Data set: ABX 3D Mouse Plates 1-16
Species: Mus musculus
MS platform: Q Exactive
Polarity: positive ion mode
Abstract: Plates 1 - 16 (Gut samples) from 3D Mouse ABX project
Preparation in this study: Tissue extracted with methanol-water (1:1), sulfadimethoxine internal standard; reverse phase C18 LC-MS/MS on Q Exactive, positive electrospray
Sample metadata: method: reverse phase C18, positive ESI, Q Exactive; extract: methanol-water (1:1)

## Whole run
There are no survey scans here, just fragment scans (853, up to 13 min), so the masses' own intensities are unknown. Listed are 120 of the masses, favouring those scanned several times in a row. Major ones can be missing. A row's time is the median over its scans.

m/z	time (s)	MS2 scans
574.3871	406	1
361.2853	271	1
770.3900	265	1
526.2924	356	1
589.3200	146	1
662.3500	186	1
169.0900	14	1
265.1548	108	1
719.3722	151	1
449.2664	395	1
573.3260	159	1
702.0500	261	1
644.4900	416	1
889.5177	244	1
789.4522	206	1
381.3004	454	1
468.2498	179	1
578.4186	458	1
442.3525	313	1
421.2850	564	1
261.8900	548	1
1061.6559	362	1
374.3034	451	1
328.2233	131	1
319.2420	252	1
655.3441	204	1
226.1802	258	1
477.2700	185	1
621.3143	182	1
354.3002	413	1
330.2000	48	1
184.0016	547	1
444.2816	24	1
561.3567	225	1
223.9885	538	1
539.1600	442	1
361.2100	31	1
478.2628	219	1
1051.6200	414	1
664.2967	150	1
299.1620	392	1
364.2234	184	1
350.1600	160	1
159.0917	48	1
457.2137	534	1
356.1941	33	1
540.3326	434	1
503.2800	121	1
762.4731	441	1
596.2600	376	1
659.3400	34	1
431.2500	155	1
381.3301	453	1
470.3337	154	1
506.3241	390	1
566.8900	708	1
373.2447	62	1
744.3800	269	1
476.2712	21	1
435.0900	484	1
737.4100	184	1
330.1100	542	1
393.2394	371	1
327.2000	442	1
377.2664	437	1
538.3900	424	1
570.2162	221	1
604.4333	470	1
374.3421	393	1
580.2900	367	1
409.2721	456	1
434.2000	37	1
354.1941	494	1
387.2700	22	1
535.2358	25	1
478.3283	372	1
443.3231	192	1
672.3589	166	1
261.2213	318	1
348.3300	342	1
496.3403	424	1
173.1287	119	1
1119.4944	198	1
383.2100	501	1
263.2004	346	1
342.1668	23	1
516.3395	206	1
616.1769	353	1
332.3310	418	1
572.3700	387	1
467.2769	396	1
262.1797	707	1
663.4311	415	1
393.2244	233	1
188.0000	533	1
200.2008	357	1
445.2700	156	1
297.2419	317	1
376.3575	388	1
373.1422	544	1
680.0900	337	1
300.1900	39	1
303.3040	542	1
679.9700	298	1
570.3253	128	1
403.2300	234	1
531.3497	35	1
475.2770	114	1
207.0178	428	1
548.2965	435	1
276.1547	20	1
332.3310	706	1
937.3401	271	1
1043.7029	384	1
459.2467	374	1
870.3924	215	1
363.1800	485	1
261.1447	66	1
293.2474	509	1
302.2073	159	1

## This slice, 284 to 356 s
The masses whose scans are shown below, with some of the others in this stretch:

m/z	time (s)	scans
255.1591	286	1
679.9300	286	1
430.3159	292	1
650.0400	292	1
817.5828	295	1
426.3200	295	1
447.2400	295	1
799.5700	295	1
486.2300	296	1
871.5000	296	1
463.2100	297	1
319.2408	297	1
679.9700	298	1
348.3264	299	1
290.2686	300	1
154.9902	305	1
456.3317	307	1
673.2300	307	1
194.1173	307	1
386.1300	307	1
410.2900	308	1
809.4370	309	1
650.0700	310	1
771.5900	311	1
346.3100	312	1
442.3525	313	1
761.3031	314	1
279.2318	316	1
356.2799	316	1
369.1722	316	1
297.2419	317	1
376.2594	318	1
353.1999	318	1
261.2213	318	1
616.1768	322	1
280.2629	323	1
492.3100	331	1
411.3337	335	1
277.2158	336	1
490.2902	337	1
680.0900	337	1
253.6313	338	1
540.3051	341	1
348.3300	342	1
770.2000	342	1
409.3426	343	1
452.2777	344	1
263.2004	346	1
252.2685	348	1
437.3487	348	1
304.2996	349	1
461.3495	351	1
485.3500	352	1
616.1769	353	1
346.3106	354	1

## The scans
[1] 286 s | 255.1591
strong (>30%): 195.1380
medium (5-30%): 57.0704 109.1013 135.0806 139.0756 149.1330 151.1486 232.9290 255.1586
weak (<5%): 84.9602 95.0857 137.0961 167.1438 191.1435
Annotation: C14H23O4+; most likely C14H22O4 as [M+H]+. No structure assigned.
Annotated peaks:
- 255.1586 = precursor
- 195.1380 = C12H19O2+ (loss of C2H4O2)
- 191.1435 = C13H19O+ (loss of CH2O2 + H2O)
- 167.1438 = C11H19O+ (loss of C3H4O3)
- 151.1486 = C11H19+ (loss of C3H4O4)
- 149.1330 = C11H17+ (loss of C3H6O4)
- 139.0756 = C8H11O2+ (loss of C6H12O2)
- 137.0961 = C9H13O+ (loss of C5H10O3)
- 135.0806 = C9H11O+ (loss of C5H12O3)
- 109.1013 = C8H13+ (loss of C6H10O4)
- 95.0857 = C7H11+ (loss of C7H12O4)
- 57.0704 = C4H9+ (loss of C10H14O4)

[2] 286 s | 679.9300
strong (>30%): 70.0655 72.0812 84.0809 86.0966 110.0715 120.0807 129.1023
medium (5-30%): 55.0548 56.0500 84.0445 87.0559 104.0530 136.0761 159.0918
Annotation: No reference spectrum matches. No formula scored well. By mass alone: 159.0918 C10H11N2+, 136.0761 C8H10NO+, 129.1023 C6H13N2O+, 120.0807 C8H10N+, 110.0715 C5H8N3+, 87.0559 C3H7N2O+, 86.0966 C5H12N+, 84.0809 C5H10N+, 84.0445 C4H6NO+, 72.0812 C4H10N+, 70.0655 C4H8N+, 56.0500 C3H6N+, 55.0548 C4H7+.

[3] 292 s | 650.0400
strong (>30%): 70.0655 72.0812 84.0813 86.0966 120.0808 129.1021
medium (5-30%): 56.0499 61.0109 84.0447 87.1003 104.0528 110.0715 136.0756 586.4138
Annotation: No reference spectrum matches. No formula scored well. By mass alone: 136.0756 C8H10NO+, 129.1021 C6H13N2O+, 120.0808 C8H10N+, 110.0715 C5H8N3+, 86.0966 C5H12N+, 84.0813 C5H10N+, 84.0447 C4H6NO+, 72.0812 C4H10N+, 70.0655 C4H8N+, 56.0499 C3H6N+.

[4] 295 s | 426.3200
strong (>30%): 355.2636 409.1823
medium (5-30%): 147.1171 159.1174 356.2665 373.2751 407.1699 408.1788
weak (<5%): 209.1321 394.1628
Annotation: Likely cholic acid, CC(CCC(=O)O)C1CCC2C3C(O)CC4CC(O)CCC4(C)C3CC(O)C12C or a close isomer (C24H40O5, [M+NH4]+). Class: Steroids and steroid derivatives.
Annotated peaks:
- 373.2751 = C24H37O3+ (loss of 2 H2O + NH3)
- 355.2636 = C24H35O2+
- 209.1321 = C16H17+
- 159.1174 = C12H15+
- 147.1171 = C11H15+
Ranked candidates for C24H40O5 [M+NH4]+:
- cholic acid, CC(CCC(=O)O)C1CCC2C3C(O)CC4CC(O)CCC4(C)C3CC(O)C12C, p=0.38
- 6a,12a-Dihydroxylithocholic acid, CC(CCC(=O)O)C1CCC2C3CC(O)C4CC(O)CCC4(C)C3CC(O)C12C, p=0.05
- avicholic acid, CC(CCC(=O)O)C1C(O)CC2C3C(O)CC4CC(O)CCC4(C)C3CCC21C, p=0.04
- not listed, p=0.53

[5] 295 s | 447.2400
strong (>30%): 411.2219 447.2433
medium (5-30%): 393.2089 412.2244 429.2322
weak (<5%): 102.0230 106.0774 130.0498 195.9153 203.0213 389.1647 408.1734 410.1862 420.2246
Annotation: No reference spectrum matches. No formula scored well. Losses from the precursor: 3 H2O to 393.2089. By mass alone: 130.0498 C5H8NO3+.

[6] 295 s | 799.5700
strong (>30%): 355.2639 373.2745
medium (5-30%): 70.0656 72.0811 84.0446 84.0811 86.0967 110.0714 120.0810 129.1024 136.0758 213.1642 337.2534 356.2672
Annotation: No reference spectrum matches. No formula scored well. By mass alone: 136.0758 C8H10NO+, 129.1024 C6H13N2O+, 120.0810 C8H10N+, 110.0714 C5H8N3+, 86.0967 C5H12N+, 84.0811 C5H10N+, 84.0446 C4H6NO+, 72.0811 C4H10N+, 70.0656 C4H8N+.

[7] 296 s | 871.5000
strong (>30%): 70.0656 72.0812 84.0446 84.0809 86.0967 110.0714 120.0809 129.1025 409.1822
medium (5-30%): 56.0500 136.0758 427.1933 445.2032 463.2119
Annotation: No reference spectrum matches. No formula scored well. By mass alone: 136.0758 C8H10NO+, 129.1025 C6H13N2O+, 120.0809 C8H10N+, 110.0714 C5H8N3+, 86.0967 C5H12N+, 84.0809 C5H10N+, 84.0446 C4H6NO+, 72.0812 C4H10N+, 70.0656 C4H8N+, 56.0500 C3H6N+.

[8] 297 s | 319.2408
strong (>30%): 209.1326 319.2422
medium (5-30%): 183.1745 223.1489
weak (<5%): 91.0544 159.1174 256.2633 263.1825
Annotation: Ion formula probably C24H31+.
Annotated peaks:
- 319.2422 = precursor
- 223.1489 = C17H19+ (loss of C7H12)
- 209.1326 = C16H17+ (loss of C8H14)
- 159.1174 = C12H15+ (loss of C12H16)
- 91.0544 = C7H7+

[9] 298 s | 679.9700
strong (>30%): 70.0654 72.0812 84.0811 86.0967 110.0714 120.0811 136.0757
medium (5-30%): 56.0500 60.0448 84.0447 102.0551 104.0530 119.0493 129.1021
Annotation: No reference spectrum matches. No formula scored well. By mass alone: 136.0757 C8H10NO+, 129.1021 C6H13N2O+, 120.0811 C8H10N+, 110.0714 C5H8N3+, 102.0551 C4H8NO2+, 86.0967 C5H12N+, 84.0811 C5H10N+, 84.0447 C4H6NO+, 72.0812 C4H10N+, 70.0654 C4H8N+, 60.0448 C2H6NO+, 56.0500 C3H6N+.

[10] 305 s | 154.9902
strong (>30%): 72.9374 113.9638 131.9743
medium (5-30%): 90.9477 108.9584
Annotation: Reads as inorganic or metal-containing ion.

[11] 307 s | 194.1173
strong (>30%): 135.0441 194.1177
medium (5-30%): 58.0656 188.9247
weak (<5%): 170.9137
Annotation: Tentatively (4-carboxyphenyl)methyl-trimethylazanium, C[N+](C)(C)Cc1ccc(C(=O)O)cc1 (C11H16NO2, [M]+).
Annotated peaks:
- 194.1177 = precursor
- 135.0441 = C8H7O2+ (loss of C3H9N)
- 58.0656 = C3H8N+ (loss of C8H8O2)
Ranked candidates for C11H16NO2 [M]+:
- (4-carboxyphenyl)methyl-trimethylazanium, C[N+](C)(C)Cc1ccc(C(=O)O)cc1, p=0.56
- (3-carboxyphenyl)methyl-trimethylazanium, C[N+](C)(C)Cc1cccc(C(=O)O)c1, p=0.06
- not listed, p=0.38

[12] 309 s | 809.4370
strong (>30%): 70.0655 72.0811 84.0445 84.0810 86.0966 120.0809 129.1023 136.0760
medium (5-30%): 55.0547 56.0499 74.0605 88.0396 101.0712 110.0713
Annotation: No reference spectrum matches. No formula scored well. By mass alone: 136.0760 C8H10NO+, 129.1023 C6H13N2O+, 120.0809 C8H10N+, 110.0713 C5H8N3+, 101.0712 C4H9N2O+, 88.0396 C3H6NO2+, 86.0966 C5H12N+, 84.0810 C5H10N+, 84.0445 C4H6NO+, 74.0605 C3H8NO+, 72.0811 C4H10N+, 70.0655 C4H8N+, 56.0499 C3H6N+, 55.0547 C4H7+.

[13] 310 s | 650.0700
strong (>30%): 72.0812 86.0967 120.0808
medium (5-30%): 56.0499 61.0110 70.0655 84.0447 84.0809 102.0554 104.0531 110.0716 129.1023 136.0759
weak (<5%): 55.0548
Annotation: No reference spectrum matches. No formula scored well. By mass alone: 136.0759 C8H10NO+, 129.1023 C6H13N2O+, 120.0808 C8H10N+, 110.0716 C5H8N3+, 102.0554 C4H8NO2+, 86.0967 C5H12N+, 84.0809 C5H10N+, 84.0447 C4H6NO+, 72.0812 C4H10N+, 70.0655 C4H8N+, 56.0499 C3H6N+.

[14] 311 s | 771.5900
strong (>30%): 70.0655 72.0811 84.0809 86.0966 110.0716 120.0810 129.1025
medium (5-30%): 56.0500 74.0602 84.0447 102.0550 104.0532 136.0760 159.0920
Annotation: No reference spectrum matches. No formula scored well. By mass alone: 159.0920 C10H11N2+, 136.0760 C8H10NO+, 129.1025 C6H13N2O+, 120.0810 C8H10N+, 110.0716 C5H8N3+, 102.0550 C4H8NO2+, 86.0966 C5H12N+, 84.0809 C5H10N+, 84.0447 C4H6NO+, 74.0602 C3H8NO+, 72.0811 C4H10N+, 70.0655 C4H8N+, 56.0500 C3H6N+.

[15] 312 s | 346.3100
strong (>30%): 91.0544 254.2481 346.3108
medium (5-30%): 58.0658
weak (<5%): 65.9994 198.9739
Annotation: Tentatively CC(=O)CCCCCCCCCCCC[N+](C)(C)Cc1ccccc1 or a related isomer (C23H40NO, [M]+). Class: Benzene and substituted derivatives.
Annotated peaks:
- 346.3108 = precursor
- 254.2481 = C16H32NO+ (loss of C7H8)
- 91.0544 = C7H7+
- 58.0658 = C3H8N+

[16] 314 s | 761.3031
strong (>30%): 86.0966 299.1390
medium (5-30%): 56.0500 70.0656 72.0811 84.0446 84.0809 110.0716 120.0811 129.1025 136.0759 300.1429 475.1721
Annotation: Ion formula probably C39H45N4O12+.
Annotated peaks:
- 475.1721 = C23H27N2O9+
- 299.1390 = C17H19N2O3+
- 136.0759 = C8H10NO+
- 129.1025 = C6H13N2O+
- 120.0811 = C8H10N+
- 110.0716 = C5H8N3+
- 86.0966 = C5H12N+
- 84.0809 = C5H10N+
- 84.0446 = C4H6NO+
- 72.0811 = C4H10N+
- 70.0656 = C4H8N+
- 56.0500 = C3H6N+

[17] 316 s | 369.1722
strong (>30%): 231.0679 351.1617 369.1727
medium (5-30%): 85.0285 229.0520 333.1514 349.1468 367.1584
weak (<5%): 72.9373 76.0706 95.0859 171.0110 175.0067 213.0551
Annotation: Probably not a sample metabolite as such: iron adduct ion, FeC18H33O4+.

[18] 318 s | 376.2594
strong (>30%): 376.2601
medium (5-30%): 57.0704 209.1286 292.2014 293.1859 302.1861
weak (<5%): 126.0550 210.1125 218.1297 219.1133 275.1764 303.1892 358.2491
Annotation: Likely CC(C)(C)C(=O)Nc1cc(NC(=O)C(C)(C)C)cc(NC(=O)C(C)(C)C)c1 (C21H33N3O3, [M+H]+). Class: Benzene and substituted derivatives.
Annotated peaks:
- 376.2601 = precursor
- 358.2491 = C21H32N3O2+ (loss of H2O)
- 302.1861 = C17H24N3O2+ (loss of C4H10O)
- 293.1859 = C16H25N2O3+ (loss of C5H9N)
- 292.2014 = C16H26N3O2+ from *Nc1cc(NC(=O)C(C)(C)C)cc(NC(=O)C(C)(C)C)c1
- 275.1764 = C16H23N2O2+ from *c1cc(NC(=O)C(C)(C)C)cc(NC(=O)C(C)(C)C)c1
- 219.1133 = C12H15N2O2+ (loss of C9H19NO)
- 218.1297 = C12H16N3O+ (loss of C9H18O2)
- 210.1125 = C11H16NO3+ (loss of C10H18N2)
- 209.1286 = C11H17N2O2+ (loss of C10H17NO)
- 126.0550 = C6H8NO2+
- 57.0704 = C4H9+ from *C(C)(C)C
Ranked candidates for C21H33N3O3 [M+H]+:
- CC(C)(C)C(=O)Nc1cc(NC(=O)C(C)(C)C)cc(NC(=O)C(C)(C)C)c1, p=0.76
- not listed, p=0.24

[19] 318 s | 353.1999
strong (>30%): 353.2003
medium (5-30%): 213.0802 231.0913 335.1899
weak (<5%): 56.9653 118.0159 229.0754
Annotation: Reads as metal adduct ion.

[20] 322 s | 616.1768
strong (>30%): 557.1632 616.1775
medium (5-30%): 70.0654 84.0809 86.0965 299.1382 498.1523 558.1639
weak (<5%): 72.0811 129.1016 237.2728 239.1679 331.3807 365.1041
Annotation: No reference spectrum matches. No formula scored well. By mass alone: 86.0965 C5H12N+, 84.0809 C5H10N+, 72.0811 C4H10N+, 70.0654 C4H8N+.

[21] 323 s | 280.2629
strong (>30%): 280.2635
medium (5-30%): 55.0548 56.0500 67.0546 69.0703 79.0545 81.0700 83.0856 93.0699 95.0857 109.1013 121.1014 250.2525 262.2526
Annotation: Tentatively the lipid SPB 18:2;O2 (C18H35NO2, [M+H-H2O]+).
Annotated peaks:
- 280.2635 = precursor
- 262.2526 = C18H32N+ (loss of H2O)
- 250.2525 = C17H32N+ (loss of CH2O)
- 121.1014 = C9H13+ (loss of C9H21NO)
- 109.1013 = C8H13+ (loss of C10H21NO)
- 95.0857 = C7H11+ (loss of C11H23NO)
- 93.0699 = C7H9+ (loss of C11H25NO)
- 83.0856 = C6H11+ (loss of C12H23NO)
- 81.0700 = C6H9+ (loss of C12H25NO)
- 79.0545 = C6H7+
- 69.0703 = C5H9+
- 67.0546 = C5H7+
- 56.0500 = C3H6N+
- 55.0548 = C4H7+

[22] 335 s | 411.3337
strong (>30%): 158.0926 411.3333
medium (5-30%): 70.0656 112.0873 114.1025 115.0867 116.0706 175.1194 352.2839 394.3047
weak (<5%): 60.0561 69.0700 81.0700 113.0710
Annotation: Tentatively the lipid FA 16:1 amide of arginine (C22H42N4O3, [M+H]+).
Annotated peaks:
- 411.3333 = precursor
- 175.1194 = C6H15N4O2+
- 158.0926 = C6H12N3O2+
- 116.0706 = C5H10NO2+
- 115.0867 = C5H11N2O+
- 114.1025 = C5H12N3+
- 113.0710 = C5H9N2O+
- 112.0873 = C5H10N3+
- 81.0700 = C6H9+
- 70.0656 = C4H8N+
- 69.0700 = C5H9+

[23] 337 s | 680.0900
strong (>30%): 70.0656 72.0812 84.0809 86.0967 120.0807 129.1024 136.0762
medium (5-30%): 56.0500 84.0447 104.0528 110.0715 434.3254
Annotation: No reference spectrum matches. Candidate ion formulas, none certain: C19H26N3O24+ 0.21. By mass alone: 136.0762 C8H10NO+, 129.1024 C6H13N2O+, 120.0807 C8H10N+, 110.0715 C5H8N3+, 86.0967 C5H12N+, 84.0809 C5H10N+, 84.0447 C4H6NO+, 72.0812 C4H10N+, 70.0656 C4H8N+, 56.0500 C3H6N+.

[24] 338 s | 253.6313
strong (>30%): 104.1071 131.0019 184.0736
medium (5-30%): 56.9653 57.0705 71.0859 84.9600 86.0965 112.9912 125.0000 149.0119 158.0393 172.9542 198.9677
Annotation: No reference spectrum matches. No formula scored well.

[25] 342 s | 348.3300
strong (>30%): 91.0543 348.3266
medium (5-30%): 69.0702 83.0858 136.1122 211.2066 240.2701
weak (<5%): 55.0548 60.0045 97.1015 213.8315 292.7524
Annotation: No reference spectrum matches. No formula scored well. By mass alone: 136.1122 C9H14N+, 97.1015 C7H13+, 91.0543 C7H7+, 83.0858 C6H11+, 69.0702 C5H9+, 55.0548 C4H7+.

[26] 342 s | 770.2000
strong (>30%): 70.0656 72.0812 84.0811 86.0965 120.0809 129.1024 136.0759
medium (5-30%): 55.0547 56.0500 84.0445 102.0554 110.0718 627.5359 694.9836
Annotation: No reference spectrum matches. No formula scored well. By mass alone: 136.0759 C8H10NO+, 129.1024 C6H13N2O+, 120.0809 C8H10N+, 102.0554 C4H8NO2+, 86.0965 C5H12N+, 84.0811 C5H10N+, 84.0445 C4H6NO+, 72.0812 C4H10N+, 70.0656 C4H8N+, 56.0500 C3H6N+, 55.0547 C4H7+.

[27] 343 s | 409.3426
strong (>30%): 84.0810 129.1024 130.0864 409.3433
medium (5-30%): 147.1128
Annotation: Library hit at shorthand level: FA 18:2 amide of lysine | C24H44N2O3 | [M+H]+.
Annotated peaks:
- 409.3433 = precursor
- 147.1128 = C6H15N2O2+
- 130.0864 = C6H12NO2+
- 129.1024 = C6H13N2O+
- 84.0810 = C5H10N+

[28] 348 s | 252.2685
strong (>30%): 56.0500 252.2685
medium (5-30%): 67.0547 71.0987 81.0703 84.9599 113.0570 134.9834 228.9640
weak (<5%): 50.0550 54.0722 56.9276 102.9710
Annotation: The ion is C17H34N+.
Annotated peaks:
- 252.2685 = precursor
- 81.0703 = C6H9+ (loss of C11H25N)
- 67.0547 = C5H7+ (loss of C12H27N)
- 56.0500 = C3H6N+ (loss of C14H28)
Ranked candidates for C17H33N [M+H]+:
- 6-heptyl-5-pentan-2-yl-1,2,3,4-tetrahydropyridine, CCCCCCCC1=C(C(C)CCC)CCCN1, p=0.08
- 2-butyl-5-(8-nonenyl)pyrrolidine, C=CCCCCCCCC1CCC(CCCC)N1, p=0.07
- N,N-dipentylcyclohepten-1-amine, CCCCCN(CCCCC)C1=CCCCCC1, p=0.04
- not listed, p=0.81

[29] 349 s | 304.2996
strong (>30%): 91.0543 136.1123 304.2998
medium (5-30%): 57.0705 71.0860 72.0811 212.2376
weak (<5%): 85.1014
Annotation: The ion is C21H38N+.
Annotated peaks:
- 304.2998 = precursor
- 212.2376 = C14H30N+ (loss of C7H8)
- 136.1123 = C9H14N+ (loss of C12H24)
- 91.0543 = C7H7+
- 85.1014 = C6H13+
- 72.0811 = C4H10N+
- 71.0860 = C5H11+
- 57.0705 = C4H9+

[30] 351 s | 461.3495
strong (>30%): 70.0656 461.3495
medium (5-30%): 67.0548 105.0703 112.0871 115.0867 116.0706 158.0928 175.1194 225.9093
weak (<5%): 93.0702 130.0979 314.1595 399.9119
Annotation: Tentative: FA 20:4 amide of arginine (C26H44N4O3, [M+H]+). Double-bond position and branching are not determined. Compound class: N-acyl amide.
Annotated peaks:
- 461.3495 = precursor
- 175.1194 = C6H15N4O2+
- 158.0928 = C6H12N3O2+
- 130.0979 = C5H12N3O+
- 116.0706 = C5H10NO2+
- 115.0867 = C5H11N2O+
- 112.0871 = C5H10N3+
- 105.0703 = C8H9+
- 93.0702 = C7H9+
- 70.0656 = C4H8N+
- 67.0548 = C5H7+

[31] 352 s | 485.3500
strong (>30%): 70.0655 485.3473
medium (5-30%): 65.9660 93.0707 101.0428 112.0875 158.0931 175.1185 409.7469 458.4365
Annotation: The ion is C28H45N4O3+. A better scan would help confirm this.
Annotated peaks:
- 485.3473 = precursor
- 175.1185 = C6H15N4O2+
- 158.0931 = C6H12N3O2+
- 112.0875 = C5H10N3+
- 93.0707 = C7H9+
- 70.0655 = C4H8N+

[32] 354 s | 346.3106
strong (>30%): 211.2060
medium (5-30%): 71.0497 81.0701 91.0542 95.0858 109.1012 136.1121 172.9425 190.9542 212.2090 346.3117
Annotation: C23H40NO+; most likely C23H40NO as [M]+. No structure assigned.
Annotated peaks:
- 346.3117 = precursor
- 211.2060 = C14H27O+ (loss of C9H13N)
- 136.1121 = C9H14N+
- 109.1012 = C8H13+
- 95.0858 = C7H11+
- 91.0542 = C7H7+
- 81.0701 = C6H9+
- 71.0497 = C4H7O+
Ranked candidates for C23H40NO [M]+:
- CCCCCCCCCCC(=O)CCC[N+](C)(C)Cc1ccccc1 (in silico), p=0.17
- not listed, p=0.83

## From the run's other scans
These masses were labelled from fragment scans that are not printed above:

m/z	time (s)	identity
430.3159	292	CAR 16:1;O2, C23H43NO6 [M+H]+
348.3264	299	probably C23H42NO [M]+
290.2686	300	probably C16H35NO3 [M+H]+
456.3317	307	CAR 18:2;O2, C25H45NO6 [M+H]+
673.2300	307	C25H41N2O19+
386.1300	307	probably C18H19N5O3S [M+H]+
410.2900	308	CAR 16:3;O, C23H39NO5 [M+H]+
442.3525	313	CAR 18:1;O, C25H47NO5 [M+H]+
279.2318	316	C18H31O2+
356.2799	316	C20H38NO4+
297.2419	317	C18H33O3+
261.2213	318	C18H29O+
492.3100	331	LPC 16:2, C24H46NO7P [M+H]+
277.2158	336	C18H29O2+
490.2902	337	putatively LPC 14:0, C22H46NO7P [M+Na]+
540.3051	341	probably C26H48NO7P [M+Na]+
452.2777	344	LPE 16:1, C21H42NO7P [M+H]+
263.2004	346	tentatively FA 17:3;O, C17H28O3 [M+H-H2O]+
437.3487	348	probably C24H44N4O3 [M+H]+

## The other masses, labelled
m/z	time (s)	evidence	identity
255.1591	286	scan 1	probably C14H22O4 [M+H]+
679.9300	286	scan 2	unassigned
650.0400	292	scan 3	unassigned
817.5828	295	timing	probably [2M+H]+ of the molecule that gives 426.3200 (likely cholic acid or an isomer)
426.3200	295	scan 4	likely cholic acid or an isomer, C24H40O5 [M+NH4]+
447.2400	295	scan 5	unassigned
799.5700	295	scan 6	unassigned
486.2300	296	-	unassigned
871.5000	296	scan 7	unassigned
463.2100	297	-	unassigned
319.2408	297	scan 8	tentatively C24H31+
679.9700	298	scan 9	unassigned
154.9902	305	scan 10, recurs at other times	probably an inorganic or metal-containing ion (perhaps background, or a peak's tail)
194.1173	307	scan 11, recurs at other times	tentatively (4-carboxyphenyl)methyl-trimethylazanium, C11H16NO2 [M]+, usually a lab contaminant (perhaps background, or a peak's tail)
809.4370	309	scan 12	unassigned
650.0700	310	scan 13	unassigned
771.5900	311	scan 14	unassigned
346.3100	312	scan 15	tentatively CC(=O)CCCCCCCCCCCC[N+](C)(C)Cc1ccccc1 or an isomer, C23H40NO [M]+, usually a lab contaminant
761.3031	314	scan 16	tentatively C39H45N4O12+
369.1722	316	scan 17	probably an iron adduct ion
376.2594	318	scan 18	likely CC(C)(C)C(=O)Nc1cc(NC(=O)C(C)(C)C)cc(NC(=O)C(C)(C)C)c1, C21H33N3O3 [M+H]+, usually a lab contaminant
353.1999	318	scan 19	probably a metal adduct ion
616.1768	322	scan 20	unassigned
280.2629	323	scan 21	tentatively SPB 18:2;O2, C18H35NO2 [M+H-H2O]+
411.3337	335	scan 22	tentatively FA 16:1 amide of arginine, C22H42N4O3 [M+H]+
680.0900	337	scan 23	unassigned
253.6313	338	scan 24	unassigned
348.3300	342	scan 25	unassigned
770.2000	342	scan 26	unassigned
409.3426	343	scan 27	putatively FA 18:2 amide of lysine, C24H44N2O3 [M+H]+
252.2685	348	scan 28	C17H34N+
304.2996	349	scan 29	C21H38N+
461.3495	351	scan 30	tentatively FA 20:4 amide of arginine or an isomer, C26H44N4O3 [M+H]+
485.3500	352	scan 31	probably C28H45N4O3+
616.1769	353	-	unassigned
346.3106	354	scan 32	probably C23H40NO [M]+

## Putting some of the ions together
- At 295 s, 2 masses probably come from one molecule, likely cholic acid or an isomer (C24H40O5): 426.3200 [M+NH4]+ and 817.5828 [2M+H]+.